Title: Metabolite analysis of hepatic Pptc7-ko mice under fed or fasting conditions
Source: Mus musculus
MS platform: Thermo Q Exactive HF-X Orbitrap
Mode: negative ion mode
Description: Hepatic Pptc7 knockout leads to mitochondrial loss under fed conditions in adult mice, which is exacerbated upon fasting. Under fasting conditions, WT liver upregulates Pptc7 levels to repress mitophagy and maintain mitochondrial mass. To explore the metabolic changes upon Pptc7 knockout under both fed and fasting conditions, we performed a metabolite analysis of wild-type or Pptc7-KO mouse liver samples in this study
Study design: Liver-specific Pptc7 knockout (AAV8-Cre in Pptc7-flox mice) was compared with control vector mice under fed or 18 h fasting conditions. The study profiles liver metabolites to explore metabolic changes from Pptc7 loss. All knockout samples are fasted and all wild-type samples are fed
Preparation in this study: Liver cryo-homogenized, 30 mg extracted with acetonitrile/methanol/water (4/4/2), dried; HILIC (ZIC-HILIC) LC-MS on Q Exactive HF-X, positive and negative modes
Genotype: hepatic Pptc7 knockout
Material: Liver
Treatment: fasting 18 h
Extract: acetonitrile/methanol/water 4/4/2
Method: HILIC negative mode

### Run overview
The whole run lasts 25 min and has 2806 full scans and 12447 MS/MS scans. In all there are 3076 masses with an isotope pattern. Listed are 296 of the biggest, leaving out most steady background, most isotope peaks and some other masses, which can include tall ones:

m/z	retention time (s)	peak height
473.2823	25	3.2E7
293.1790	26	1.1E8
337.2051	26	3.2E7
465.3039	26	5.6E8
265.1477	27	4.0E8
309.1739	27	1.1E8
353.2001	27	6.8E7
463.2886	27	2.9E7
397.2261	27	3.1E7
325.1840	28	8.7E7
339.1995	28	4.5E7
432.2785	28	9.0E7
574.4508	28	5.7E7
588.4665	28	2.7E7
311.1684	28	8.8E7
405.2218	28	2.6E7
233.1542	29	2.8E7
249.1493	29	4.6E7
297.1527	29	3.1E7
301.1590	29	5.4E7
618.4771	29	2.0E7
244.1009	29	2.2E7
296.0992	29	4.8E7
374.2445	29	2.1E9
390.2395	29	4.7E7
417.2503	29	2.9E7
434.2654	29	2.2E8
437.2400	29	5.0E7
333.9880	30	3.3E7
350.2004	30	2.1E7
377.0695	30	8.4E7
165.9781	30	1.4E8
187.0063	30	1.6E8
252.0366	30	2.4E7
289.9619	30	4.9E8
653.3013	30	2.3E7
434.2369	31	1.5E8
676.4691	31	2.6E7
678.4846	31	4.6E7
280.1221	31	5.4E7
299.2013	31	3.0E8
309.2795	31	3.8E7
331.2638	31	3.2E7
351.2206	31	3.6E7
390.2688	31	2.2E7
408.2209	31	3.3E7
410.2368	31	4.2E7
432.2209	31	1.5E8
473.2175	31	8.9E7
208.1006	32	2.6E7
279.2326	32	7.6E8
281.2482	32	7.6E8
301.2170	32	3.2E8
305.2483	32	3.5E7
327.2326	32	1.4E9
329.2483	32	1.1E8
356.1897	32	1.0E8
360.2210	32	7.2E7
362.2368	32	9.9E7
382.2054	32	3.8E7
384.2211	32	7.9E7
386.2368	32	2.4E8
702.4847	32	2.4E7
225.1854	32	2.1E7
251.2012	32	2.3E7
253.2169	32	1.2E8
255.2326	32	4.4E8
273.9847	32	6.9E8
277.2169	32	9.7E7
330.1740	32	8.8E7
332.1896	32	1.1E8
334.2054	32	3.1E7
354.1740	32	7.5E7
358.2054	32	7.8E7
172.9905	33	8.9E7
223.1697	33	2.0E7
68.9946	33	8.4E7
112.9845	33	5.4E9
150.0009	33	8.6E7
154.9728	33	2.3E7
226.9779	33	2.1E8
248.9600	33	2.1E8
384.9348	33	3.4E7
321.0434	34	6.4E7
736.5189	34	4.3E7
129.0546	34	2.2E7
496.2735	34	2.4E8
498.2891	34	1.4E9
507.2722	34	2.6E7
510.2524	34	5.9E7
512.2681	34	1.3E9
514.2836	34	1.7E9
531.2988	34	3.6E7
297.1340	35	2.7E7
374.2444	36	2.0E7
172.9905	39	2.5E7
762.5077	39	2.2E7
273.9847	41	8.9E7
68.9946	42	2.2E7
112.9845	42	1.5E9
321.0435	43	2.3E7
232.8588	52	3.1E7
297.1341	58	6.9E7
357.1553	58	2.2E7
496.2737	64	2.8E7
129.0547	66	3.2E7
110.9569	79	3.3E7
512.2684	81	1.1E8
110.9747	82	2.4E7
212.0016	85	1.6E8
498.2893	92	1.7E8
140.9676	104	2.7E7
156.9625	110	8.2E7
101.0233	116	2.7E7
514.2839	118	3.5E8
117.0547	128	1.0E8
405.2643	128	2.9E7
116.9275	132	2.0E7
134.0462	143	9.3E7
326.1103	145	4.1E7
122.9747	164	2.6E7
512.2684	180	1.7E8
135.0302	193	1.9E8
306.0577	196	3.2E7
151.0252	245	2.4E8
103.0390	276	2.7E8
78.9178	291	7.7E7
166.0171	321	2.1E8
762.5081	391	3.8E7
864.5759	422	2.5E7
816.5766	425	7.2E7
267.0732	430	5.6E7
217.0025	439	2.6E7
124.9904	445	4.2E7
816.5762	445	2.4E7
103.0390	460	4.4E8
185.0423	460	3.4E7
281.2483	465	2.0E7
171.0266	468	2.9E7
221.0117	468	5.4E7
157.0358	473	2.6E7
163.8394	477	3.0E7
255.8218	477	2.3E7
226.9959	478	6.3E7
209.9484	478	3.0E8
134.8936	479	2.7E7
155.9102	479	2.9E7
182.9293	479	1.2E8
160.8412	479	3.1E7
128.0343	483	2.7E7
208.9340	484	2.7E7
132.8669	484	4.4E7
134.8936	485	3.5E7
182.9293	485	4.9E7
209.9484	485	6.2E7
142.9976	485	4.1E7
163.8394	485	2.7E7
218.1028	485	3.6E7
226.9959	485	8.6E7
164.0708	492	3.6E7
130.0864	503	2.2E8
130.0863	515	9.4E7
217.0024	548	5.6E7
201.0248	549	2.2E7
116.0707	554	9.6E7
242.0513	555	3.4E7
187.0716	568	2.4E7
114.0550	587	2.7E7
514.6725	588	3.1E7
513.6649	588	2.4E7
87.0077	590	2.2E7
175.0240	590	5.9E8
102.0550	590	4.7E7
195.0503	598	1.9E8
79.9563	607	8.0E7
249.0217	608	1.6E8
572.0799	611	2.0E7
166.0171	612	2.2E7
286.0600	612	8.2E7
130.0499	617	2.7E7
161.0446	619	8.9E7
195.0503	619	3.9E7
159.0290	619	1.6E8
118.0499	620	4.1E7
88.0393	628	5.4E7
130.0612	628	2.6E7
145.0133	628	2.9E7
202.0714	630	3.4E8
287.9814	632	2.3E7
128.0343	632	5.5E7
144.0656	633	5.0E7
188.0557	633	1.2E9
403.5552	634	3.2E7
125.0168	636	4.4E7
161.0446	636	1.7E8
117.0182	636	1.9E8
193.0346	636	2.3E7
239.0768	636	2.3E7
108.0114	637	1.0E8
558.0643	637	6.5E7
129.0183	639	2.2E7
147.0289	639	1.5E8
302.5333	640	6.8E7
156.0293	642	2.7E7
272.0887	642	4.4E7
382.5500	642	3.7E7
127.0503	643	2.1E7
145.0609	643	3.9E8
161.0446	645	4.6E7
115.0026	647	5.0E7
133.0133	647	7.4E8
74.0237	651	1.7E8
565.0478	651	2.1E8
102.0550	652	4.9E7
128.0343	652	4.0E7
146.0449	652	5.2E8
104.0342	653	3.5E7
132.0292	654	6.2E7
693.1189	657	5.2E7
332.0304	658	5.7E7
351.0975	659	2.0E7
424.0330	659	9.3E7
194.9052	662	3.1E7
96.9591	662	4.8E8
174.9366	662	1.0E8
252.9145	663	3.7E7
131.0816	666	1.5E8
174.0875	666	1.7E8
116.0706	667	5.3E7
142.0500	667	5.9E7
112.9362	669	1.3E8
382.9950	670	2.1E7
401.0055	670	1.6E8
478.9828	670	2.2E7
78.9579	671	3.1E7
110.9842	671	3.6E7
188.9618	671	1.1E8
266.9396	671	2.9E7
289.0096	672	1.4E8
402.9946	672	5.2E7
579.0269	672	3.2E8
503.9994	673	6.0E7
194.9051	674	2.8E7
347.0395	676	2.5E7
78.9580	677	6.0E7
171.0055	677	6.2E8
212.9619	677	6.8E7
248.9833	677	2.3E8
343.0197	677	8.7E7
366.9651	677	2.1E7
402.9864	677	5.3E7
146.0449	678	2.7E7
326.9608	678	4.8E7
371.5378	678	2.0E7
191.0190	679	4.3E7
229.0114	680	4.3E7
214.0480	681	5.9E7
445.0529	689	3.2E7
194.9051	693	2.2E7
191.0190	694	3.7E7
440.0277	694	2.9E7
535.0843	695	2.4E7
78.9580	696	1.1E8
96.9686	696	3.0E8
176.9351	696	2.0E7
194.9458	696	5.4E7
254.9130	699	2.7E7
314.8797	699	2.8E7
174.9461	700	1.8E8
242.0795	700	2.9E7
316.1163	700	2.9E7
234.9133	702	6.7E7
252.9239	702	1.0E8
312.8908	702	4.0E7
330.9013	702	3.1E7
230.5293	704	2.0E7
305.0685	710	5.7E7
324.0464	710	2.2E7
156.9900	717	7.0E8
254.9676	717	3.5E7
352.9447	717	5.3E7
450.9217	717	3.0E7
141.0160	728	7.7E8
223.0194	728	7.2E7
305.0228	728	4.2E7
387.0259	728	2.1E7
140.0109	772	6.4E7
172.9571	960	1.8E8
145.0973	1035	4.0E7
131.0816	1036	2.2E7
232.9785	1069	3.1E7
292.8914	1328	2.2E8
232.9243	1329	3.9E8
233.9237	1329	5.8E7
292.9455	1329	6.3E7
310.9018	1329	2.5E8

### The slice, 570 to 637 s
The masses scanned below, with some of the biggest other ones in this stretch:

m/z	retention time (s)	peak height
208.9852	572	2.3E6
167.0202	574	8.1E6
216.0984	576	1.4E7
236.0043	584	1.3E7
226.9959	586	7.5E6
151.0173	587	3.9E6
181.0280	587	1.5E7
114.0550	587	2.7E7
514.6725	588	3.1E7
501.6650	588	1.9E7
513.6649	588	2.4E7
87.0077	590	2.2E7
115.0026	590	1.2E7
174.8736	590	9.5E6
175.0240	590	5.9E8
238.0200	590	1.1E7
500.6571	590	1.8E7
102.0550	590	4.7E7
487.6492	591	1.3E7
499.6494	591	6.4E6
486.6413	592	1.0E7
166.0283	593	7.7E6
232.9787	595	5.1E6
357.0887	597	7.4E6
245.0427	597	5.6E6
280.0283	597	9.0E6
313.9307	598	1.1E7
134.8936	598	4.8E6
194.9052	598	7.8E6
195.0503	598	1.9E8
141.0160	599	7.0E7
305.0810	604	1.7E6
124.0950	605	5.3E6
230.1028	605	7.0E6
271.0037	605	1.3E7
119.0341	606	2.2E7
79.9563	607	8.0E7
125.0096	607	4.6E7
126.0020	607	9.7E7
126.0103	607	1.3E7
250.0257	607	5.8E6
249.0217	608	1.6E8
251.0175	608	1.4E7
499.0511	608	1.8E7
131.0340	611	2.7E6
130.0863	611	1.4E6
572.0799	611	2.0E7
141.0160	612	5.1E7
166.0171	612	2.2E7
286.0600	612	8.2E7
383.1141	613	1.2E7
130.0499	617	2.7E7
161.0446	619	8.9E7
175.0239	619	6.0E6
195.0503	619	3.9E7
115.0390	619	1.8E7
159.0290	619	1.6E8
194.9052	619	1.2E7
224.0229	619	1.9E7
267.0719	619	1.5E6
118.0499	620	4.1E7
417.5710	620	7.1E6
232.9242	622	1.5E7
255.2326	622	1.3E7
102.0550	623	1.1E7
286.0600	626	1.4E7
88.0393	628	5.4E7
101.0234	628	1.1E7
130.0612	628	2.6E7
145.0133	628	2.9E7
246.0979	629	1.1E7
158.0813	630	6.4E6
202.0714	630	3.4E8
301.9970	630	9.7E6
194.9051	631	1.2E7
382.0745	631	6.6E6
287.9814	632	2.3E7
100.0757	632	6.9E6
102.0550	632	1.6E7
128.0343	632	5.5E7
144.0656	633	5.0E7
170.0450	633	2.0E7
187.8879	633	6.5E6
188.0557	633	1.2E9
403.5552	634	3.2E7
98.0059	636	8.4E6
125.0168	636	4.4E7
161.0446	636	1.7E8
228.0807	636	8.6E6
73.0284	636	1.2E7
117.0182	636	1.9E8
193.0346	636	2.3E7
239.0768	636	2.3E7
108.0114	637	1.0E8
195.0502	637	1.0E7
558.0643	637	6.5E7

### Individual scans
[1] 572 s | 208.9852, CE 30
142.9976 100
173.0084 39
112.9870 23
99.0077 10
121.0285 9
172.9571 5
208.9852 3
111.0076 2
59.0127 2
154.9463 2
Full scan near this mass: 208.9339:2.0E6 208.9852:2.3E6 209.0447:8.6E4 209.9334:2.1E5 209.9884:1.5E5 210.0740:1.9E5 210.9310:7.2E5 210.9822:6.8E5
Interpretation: The ion is C6H6ClO6-.
Annotated peaks:
  99.0077 = C4H3O3-
  112.9870 = C4HO4-
  142.9976 = C5H3O5-
  173.0084 = C6H5O6-
  208.9852 = C6H6ClO6- (precursor)

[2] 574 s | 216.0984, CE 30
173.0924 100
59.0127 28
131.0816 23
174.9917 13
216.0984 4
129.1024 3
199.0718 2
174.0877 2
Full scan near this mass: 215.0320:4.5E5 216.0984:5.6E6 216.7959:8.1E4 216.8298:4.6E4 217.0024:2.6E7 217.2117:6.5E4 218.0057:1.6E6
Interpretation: Tentative: Acetylcitrulline (C8H15N3O4, [M-H]-), CC(O)=NC(CCCNC(=N)O)C(=O)O, or a close isomer.
Annotated peaks:
  129.1024 = C6H13N2O-
  131.0816 = C5H11N2O2-
  173.0924 = C7H13N2O3-
  174.0877 = C6H12N3O3-
  199.0718 = C8H11N2O4-
  216.0984 = C8H14N3O4- (precursor)

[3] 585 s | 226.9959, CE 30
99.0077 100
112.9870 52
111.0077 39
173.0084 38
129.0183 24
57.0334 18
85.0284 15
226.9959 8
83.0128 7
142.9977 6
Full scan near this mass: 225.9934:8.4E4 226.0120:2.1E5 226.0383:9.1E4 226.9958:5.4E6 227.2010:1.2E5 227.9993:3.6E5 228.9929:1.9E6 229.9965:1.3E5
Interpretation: Likely formula C6H9ClO7 ([M-H]-, ion C6H8ClO7-).
Annotated peaks:
  57.0334 = C3H5O-
  83.0128 = C4H3O2-
  85.0284 = C4H5O2-
  99.0077 = C4H3O3-
  111.0077 = C5H3O3-
  112.9870 = C4HO4-
  129.0183 = C5H5O4-
  142.9977 = C5H3O5-
  173.0084 = C6H5O6-
  226.9959 = C6H8ClO7- (precursor)
Possible structures (probability):
  O=C1OC(C(O)CO)C2(O)OC12O as [M+Cl]- 8%
  5-[(1S)-1,2-dihydroxyethyl]-4-hydroperoxyoxolane-2,3-dione, O=C1OC(C(O)CO)C(OO)C1=O as [M+Cl]- 7%
  5-[(1S)-1,2-dihydroxyethyl]-3,3-dihydroxyoxolane-2,4-dione, O=C1OC(C(O)CO)C(=O)C1(O)O as [M+Cl]- 6%
  O=C(O)C(O)C(O)C(Cl)C(O)C(=O)O as [M-H]- (in silico) 4%
  something else 75%

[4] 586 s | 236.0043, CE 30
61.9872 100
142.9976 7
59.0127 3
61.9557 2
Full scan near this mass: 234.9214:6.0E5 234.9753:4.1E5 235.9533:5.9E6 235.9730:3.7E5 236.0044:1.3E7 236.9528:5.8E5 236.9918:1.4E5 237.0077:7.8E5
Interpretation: Tentative formulas, best first: C6H6NO9-, score 0.75; C7H10NO4S2-, score 0.25.

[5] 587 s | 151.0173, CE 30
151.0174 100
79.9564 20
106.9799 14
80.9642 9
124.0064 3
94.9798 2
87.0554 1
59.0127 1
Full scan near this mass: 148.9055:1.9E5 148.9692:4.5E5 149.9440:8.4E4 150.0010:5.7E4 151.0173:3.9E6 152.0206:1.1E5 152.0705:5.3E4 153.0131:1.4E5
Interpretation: Likely formula C3H8N2O3S ([M-H]-, ion C3H7N2O3S-). Likely class: Organic sulfonic acids and derivatives.
Annotated peaks:
  59.0127 = C2H3O2-
  80.9642 = HO3S-
  87.0554 = C3H7N2O-
  94.9798 = CH3O3S-
  106.9799 = C2H3O3S-
  124.0064 = C2H6NO3S-
  151.0174 = C3H7N2O3S- (precursor)
Possible structures for C3H8N2O3S [M-H]- (probability):
  NC=NCCS(=O)(=O)O (in silico) 11%
  C=NNCCS(=O)(=O)O (in silico) 10%
  something else 79%

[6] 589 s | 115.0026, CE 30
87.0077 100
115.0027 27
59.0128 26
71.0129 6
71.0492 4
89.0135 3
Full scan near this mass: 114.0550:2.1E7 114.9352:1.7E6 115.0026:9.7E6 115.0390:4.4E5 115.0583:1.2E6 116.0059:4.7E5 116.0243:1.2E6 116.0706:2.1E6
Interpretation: Losses from the precursor: CO to 87.0077.

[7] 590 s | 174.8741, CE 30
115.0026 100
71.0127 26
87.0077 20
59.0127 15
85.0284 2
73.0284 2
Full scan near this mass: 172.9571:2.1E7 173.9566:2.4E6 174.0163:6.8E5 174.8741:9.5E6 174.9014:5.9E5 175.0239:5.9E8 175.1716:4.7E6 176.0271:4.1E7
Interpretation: No confident match or formula. The spectrum may be mixed.

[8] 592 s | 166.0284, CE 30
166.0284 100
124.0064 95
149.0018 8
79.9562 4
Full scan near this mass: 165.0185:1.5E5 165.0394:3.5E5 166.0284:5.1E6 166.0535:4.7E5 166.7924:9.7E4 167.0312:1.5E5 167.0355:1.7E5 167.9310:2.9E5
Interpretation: Tentatively 2-carbamimidamidoethanesulfonic acid, N=C(N)NCCS(=O)(=O)O (C3H9N3O3S, [M-H]-). Likely class: Organic sulfonic acids and derivatives.
Annotated peaks:
  124.0064 = C2H6NO3S-
  149.0018 = C3H5N2O3S-
  166.0284 = C3H8N3O3S- (precursor)
Possible structures for C3H9N3O3S [M-H]- (probability):
  2-carbamimidamidoethanesulfonic acid, N=C(N)NCCS(=O)(=O)O 66%
  something else 34%

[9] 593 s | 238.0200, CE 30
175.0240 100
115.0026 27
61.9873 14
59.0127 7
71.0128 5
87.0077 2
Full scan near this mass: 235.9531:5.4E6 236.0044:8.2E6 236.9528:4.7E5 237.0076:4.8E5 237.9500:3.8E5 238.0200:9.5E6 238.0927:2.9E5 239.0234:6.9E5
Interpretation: Tentative composition C6H8NO9-.

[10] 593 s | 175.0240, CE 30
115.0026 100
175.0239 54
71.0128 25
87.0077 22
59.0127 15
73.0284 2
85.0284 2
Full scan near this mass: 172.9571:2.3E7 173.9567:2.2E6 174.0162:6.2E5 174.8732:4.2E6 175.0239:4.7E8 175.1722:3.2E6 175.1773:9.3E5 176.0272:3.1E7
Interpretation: [M-H]-, C6H8O6, O=C1OC(C(O)CO)C(O)=C1O, Ascorbic acid [level 2] The isomer OCC(O)c1oc(O)c(O)c1O fits about as well.
Annotated peaks:
  59.0127 = C2H3O2-
  71.0128 = C3H3O2-
  73.0284 = C3H5O2-
  85.0284 = C4H5O2-
  87.0077 = C3H3O3-
  115.0026 = C4H3O4-
  175.0239 = C6H7O6- (precursor)

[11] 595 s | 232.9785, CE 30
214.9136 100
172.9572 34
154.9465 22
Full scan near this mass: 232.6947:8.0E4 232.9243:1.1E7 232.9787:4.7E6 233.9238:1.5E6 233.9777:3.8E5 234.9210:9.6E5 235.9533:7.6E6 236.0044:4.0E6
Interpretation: Reads as inorganic or metal-containing ion. The spectrum may be mixed.

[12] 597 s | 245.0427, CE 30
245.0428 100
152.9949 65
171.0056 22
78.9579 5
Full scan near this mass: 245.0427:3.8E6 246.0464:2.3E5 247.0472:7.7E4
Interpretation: The ion is C6H14O8P-.
Annotated peaks:
  78.9579 = O3P-
  152.9949 = C3H6O5P-
  171.0056 = C3H8O6P-
  245.0428 = C6H14O8P- (precursor)

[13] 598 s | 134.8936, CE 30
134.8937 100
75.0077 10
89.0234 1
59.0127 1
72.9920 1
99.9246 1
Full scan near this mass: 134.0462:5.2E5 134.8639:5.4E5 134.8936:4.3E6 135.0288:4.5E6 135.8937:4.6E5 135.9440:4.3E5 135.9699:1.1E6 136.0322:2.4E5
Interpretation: Not annotated. The spectrum may be mixed.

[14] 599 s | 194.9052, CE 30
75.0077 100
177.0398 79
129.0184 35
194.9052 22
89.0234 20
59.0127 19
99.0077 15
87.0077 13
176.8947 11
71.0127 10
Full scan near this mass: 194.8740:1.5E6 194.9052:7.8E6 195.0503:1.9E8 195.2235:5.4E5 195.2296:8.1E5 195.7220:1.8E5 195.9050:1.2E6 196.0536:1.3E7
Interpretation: No confident match or formula. The spectrum may be mixed.

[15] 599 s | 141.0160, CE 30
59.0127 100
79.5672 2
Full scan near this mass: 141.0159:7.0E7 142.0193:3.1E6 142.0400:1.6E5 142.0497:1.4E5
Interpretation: The ion is CH5N2O6-. May be an in-source fragment. Some main peaks are unassigned, so the spectrum may be mixed.

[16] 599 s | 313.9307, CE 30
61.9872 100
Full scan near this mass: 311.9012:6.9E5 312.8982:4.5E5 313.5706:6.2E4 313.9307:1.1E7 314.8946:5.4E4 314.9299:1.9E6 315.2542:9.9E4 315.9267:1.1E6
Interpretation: Reads as inorganic or metal-containing ion.

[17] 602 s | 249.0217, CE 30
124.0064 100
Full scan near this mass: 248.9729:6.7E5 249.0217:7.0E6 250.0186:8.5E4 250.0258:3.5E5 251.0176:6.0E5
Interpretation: Tentative composition C4H13N2O6S2-. A better scan would help confirm this.
Annotated peaks:
  124.0064 = C2H6NO3S-

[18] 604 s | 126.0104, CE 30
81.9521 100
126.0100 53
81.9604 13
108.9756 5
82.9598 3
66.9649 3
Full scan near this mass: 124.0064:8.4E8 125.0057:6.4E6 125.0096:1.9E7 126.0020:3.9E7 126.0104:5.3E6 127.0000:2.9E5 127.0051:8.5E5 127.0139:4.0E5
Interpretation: Reads as inorganic or metal-containing ion. The spectrum may be mixed.

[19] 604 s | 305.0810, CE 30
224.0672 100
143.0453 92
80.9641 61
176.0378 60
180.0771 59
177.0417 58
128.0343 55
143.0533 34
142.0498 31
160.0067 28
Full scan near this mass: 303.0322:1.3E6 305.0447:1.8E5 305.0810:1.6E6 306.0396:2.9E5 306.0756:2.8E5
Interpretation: Likely formula C11H18N2O6S ([M-H]-, ion C11H17N2O6S-). Likely class: Carboxylic acids and derivatives. A better scan would help confirm this.
Annotated peaks:
  80.9641 = HO3S-
  128.0343 = C5H6NO3-
  142.0498 = C6H8NO3-
  143.0453 = C5H7N2O3-
  143.0533 = C7H11OS-
  160.0067 = C5H6NO3S-
  176.0378 = C6H10NO3S-
  177.0417 = C9H7NO3-•
  180.0771 = C10H12O3-•
  224.0672 = C11H12O5-•
Possible structures for C11H18N2O6S [M-H]- (probability):
  CC(=O)NC(CCSCC(NC(C)=O)C(=O)O)C(=O)O (in silico) 13%
  something else 87%

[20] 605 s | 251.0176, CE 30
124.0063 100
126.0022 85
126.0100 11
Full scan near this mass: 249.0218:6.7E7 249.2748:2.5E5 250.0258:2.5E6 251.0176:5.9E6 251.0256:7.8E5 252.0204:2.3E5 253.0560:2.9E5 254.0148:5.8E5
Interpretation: Tentative composition C4H13N2O6S2-. What was isolated is the M+2 isotope of that ion.

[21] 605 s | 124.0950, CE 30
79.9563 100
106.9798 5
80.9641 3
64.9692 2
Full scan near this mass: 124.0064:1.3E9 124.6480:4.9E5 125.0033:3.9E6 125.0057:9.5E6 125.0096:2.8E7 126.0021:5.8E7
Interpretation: Reads as inorganic or metal-containing ion. The spectrum may be mixed.

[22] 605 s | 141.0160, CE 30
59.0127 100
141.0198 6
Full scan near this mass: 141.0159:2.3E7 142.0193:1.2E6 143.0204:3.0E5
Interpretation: The ion is CH5N2O6-. May be an in-source fragment. Some main peaks are unassigned, so the spectrum may be mixed.

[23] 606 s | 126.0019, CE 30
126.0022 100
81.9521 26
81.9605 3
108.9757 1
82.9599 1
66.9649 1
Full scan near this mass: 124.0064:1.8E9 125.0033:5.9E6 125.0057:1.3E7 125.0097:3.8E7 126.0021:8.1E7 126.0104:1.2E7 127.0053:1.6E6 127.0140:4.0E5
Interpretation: Reads as inorganic or metal-containing ion.

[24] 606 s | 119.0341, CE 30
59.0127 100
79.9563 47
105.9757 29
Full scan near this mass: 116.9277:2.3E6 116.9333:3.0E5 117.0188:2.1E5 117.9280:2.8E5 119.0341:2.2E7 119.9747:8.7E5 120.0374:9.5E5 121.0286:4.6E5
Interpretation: Tentative composition C4H7O4-. Another ion of the same compound would help confirm this.
Annotated peaks:
  59.0127 = C2H3O2-

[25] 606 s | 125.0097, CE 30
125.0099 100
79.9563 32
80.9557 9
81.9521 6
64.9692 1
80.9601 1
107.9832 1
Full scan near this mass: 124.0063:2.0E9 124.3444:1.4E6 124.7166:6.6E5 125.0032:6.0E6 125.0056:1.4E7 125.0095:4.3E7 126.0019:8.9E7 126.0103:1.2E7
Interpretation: Reads as inorganic or metal-containing ion.

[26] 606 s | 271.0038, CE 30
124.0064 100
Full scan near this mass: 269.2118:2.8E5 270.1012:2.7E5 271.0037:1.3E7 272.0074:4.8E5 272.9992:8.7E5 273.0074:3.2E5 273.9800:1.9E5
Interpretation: Tentative composition C4H12N2NaO6S2-. Another ion of the same compound would help confirm this.
Annotated peaks:
  124.0064 = C2H6NO3S-

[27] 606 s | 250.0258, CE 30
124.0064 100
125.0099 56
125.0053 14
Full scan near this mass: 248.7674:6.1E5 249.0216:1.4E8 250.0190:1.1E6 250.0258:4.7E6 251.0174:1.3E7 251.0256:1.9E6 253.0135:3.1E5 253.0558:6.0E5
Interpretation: Tentative composition C4H13N2O6S2-. What was isolated is the M+1 isotope of that ion.

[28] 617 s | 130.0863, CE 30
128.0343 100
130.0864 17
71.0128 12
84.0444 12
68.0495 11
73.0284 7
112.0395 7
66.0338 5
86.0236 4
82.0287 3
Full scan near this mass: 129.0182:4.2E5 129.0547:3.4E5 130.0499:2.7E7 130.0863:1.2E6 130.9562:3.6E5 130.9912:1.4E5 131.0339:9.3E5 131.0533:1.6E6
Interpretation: The ion is C6H12NO2-. The spectrum may be mixed.

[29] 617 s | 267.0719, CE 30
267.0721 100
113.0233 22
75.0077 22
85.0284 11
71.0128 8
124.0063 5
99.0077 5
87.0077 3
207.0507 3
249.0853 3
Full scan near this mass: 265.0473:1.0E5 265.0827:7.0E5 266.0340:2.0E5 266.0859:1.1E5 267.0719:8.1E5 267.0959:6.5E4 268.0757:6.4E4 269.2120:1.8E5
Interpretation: The ion is C9H15O9-.
Annotated peaks:
  71.0128 = C3H3O2-
  75.0077 = C2H3O3-
  85.0284 = C4H5O2-
  87.0077 = C3H3O3-
  99.0077 = C4H3O3-
  113.0233 = C5H5O3-
  207.0507 = C7H11O7-
  267.0721 = C9H15O9- (precursor)

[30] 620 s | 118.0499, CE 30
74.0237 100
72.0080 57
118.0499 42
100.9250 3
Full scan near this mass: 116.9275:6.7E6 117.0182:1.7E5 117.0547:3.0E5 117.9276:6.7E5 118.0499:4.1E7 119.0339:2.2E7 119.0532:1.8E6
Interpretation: [M-H]- of C4H9NO3: threonine, CC(O)C(N)C(=O)O.
Annotated peaks:
  72.0080 = C2H2NO2-
  74.0237 = C2H4NO2- glycinate
  118.0499 = C4H8NO3- (precursor)
Possible structures for C4H9NO3 [M-H]- (probability):
  threonine, CC(O)C(N)C(=O)O 93%
  something else 7%

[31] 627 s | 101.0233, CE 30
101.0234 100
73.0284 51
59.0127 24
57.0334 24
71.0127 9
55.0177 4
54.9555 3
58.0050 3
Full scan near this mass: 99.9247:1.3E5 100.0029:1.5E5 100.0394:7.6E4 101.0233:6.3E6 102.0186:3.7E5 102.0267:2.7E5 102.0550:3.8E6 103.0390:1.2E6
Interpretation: Losses from the precursor: CO to 73.0284, CH2O to 71.0127, C2H2O to 59.0127, CO2 to 57.0334.

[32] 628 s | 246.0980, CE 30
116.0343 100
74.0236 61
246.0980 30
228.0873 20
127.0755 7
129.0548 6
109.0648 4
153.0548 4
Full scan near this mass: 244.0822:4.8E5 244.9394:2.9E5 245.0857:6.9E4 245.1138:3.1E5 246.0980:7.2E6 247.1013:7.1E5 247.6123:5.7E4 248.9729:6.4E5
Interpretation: Likely formula C10H17NO6 ([M-H]-, ion C10H16NO6-). Likely class: Carboxylic acids and derivatives.
Annotated peaks:
  74.0236 = C2H4NO2-
  109.0648 = C7H9O-
  116.0343 = C4H6NO3-
  127.0755 = C7H11O2-
  129.0548 = C6H9O3-
  153.0548 = C8H9O3-
  228.0873 = C10H14NO5-
  246.0980 = C10H16NO6- (precursor)
Possible structures for C10H17NO6 [M-H]- (probability):
  O=C(O)CCCCC(O)CC(=O)NCC(=O)O (in silico) 21%
  something else 79%

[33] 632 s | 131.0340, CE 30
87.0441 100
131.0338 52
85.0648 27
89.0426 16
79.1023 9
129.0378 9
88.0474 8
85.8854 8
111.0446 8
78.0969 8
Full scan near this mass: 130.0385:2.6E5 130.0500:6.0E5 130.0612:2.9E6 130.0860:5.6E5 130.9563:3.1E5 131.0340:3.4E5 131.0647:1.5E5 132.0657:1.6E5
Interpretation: The ion is C5H7O4-. A better scan would help confirm this. The spectrum may be mixed.
Annotated peaks:
  87.0441 = C4H7O2-
  131.0338 = C5H7O4- (precursor)

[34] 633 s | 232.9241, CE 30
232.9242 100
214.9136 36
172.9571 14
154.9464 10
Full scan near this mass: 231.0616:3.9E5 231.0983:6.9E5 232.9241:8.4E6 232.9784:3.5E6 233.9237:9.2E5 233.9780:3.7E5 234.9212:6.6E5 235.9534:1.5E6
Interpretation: Reads as inorganic or metal-containing ion.

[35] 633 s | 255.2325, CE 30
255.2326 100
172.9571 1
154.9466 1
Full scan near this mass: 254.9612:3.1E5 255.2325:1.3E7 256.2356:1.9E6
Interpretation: Tentative composition C16H31O2-. May be an in-source fragment.

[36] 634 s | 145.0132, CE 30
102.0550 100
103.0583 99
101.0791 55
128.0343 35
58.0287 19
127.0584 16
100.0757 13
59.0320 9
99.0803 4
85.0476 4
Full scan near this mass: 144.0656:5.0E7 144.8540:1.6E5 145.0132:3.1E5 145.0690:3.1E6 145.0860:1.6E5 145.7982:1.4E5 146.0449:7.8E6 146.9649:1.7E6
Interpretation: Tentative composition C5H5O5-. A better scan would help confirm this. Some main peaks are unassigned, so the spectrum may be mixed. The spectrum may be mixed.

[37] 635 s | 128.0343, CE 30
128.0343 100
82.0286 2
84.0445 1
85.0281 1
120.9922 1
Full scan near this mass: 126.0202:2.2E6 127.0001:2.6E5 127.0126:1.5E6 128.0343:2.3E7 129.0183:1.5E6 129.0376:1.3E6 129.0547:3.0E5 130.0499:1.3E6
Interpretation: Tentative composition C5H6NO3-. A better scan would help confirm this.
Annotated peaks:
  82.0286 = C4H4NO-
  84.0445 = C4H6NO-
  85.0281 = C4H5O2-
  128.0343 = C5H6NO3- (precursor)

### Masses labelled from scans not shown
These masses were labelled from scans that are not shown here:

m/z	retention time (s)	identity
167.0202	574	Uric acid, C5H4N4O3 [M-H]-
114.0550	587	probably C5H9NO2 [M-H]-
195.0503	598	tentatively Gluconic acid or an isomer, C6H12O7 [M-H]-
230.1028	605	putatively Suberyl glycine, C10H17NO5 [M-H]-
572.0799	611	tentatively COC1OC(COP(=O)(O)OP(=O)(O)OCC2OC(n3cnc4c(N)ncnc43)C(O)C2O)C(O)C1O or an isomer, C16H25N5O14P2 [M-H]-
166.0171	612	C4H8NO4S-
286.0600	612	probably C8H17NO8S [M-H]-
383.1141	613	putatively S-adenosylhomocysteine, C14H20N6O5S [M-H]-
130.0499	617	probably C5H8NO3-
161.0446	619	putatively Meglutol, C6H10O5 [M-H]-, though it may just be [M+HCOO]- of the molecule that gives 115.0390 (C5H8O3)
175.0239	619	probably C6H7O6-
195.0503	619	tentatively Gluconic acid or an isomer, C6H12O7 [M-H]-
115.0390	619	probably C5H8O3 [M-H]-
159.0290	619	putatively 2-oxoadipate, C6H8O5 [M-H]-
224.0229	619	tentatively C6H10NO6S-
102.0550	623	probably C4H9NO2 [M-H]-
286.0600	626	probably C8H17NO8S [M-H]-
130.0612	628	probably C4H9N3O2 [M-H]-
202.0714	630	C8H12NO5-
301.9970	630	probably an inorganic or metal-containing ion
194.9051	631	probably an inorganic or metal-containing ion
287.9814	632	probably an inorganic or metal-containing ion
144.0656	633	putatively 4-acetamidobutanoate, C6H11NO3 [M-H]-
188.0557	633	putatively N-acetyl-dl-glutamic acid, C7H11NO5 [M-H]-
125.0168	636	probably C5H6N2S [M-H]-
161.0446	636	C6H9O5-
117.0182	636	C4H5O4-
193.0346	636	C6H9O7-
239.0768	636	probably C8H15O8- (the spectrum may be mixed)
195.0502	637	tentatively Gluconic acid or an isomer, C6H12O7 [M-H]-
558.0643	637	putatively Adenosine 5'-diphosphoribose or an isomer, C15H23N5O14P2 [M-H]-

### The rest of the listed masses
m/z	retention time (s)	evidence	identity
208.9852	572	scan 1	C6H6ClO6-
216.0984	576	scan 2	tentatively Acetylcitrulline or an isomer, C8H15N3O4 [M-H]-
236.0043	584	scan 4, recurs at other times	not assigned (perhaps background, or a peak's tail)
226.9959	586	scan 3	probably C6H9ClO7 [M-H]-
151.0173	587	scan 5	probably C3H8N2O3S [M-H]-
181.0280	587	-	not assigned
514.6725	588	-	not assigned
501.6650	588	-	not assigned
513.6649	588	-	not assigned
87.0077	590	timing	probably an in-source fragment of the molecule that gives 175.0240 (putatively Ascorbic acid or an isomer)
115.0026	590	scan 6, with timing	probably an in-source fragment of the molecule that gives 175.0240 (putatively Ascorbic acid or an isomer)
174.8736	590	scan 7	not assigned
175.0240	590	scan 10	putatively Ascorbic acid or an isomer, C6H8O6 [M-H]-
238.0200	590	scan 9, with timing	probably [M+NO3]- of the molecule that gives 175.0240 (putatively Ascorbic acid or an isomer)
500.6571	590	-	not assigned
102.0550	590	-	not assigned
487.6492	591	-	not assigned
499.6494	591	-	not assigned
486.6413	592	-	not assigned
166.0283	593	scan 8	tentatively 2-carbamimidamidoethanesulfonic acid, C3H9N3O3S [M-H]-
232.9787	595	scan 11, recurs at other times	probably an inorganic or metal-containing ion (perhaps background, or a peak's tail)
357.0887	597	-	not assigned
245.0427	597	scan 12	C6H14O8P-
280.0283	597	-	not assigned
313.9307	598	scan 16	probably an inorganic or metal-containing ion
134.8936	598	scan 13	not assigned
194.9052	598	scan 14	not assigned
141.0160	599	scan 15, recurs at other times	probably CH5N2O6- (the spectrum may be mixed) (perhaps background, or a peak's tail)
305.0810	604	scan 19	probably C11H18N2O6S [M-H]-
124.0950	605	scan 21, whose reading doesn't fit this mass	not assigned
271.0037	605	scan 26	tentatively C4H12N2NaO6S2-
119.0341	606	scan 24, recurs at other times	tentatively C4H7O4- (perhaps background, or a peak's tail)
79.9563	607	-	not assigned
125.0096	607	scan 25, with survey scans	probably an isotope peak of 124.0064
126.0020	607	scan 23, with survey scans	probably an isotope peak of 124.0064
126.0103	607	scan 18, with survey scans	probably an isotope peak of 124.0064
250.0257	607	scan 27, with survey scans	probably an isotope peak of 249.0217
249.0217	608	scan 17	tentatively C4H13N2O6S2-
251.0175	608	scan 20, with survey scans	probably an isotope peak of 249.0217
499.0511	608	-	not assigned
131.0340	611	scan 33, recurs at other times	probably C5H7O4- (the spectrum may be mixed) (perhaps background, or a peak's tail)
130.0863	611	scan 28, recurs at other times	probably C6H12NO2- (the spectrum may be mixed) (perhaps background, or a peak's tail)
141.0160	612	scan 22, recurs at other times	probably CH5N2O6- (the spectrum may be mixed) (perhaps background, or a peak's tail)
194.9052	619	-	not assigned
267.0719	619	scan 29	C9H15O9-
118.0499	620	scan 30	threonine, C4H9NO3 [M-H]-
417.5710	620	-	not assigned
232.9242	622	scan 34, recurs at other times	probably an inorganic or metal-containing ion (perhaps background, or a peak's tail)
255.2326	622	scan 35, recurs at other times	tentatively C16H31O2- (perhaps background, or a peak's tail)
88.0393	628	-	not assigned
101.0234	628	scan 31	not assigned
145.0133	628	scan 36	tentatively C5H5O5- (the spectrum may be mixed)
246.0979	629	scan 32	probably C10H17NO6 [M-H]-
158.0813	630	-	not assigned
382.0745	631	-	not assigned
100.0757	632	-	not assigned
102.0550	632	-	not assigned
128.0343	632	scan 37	tentatively C5H6NO3-
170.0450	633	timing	probably [M-H-H2O]- of the molecule that gives 188.0557 (putatively N-acetyl-dl-glutamic acid)
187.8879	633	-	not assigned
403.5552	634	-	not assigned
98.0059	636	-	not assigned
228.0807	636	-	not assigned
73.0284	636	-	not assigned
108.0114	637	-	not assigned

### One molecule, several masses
- At 590 s, 4 masses probably come from one molecule, putatively Ascorbic acid or an isomer (C6H8O6): 175.0240 [M-H]-, 238.0200 [M+NO3]-, 87.0077 fragment and 115.0026 fragment.
- At 633 s, 2 masses probably come from one molecule, putatively N-acetyl-dl-glutamic acid (C7H11NO5): 188.0557 [M-H]- and 170.0450 [M-H-H2O]-.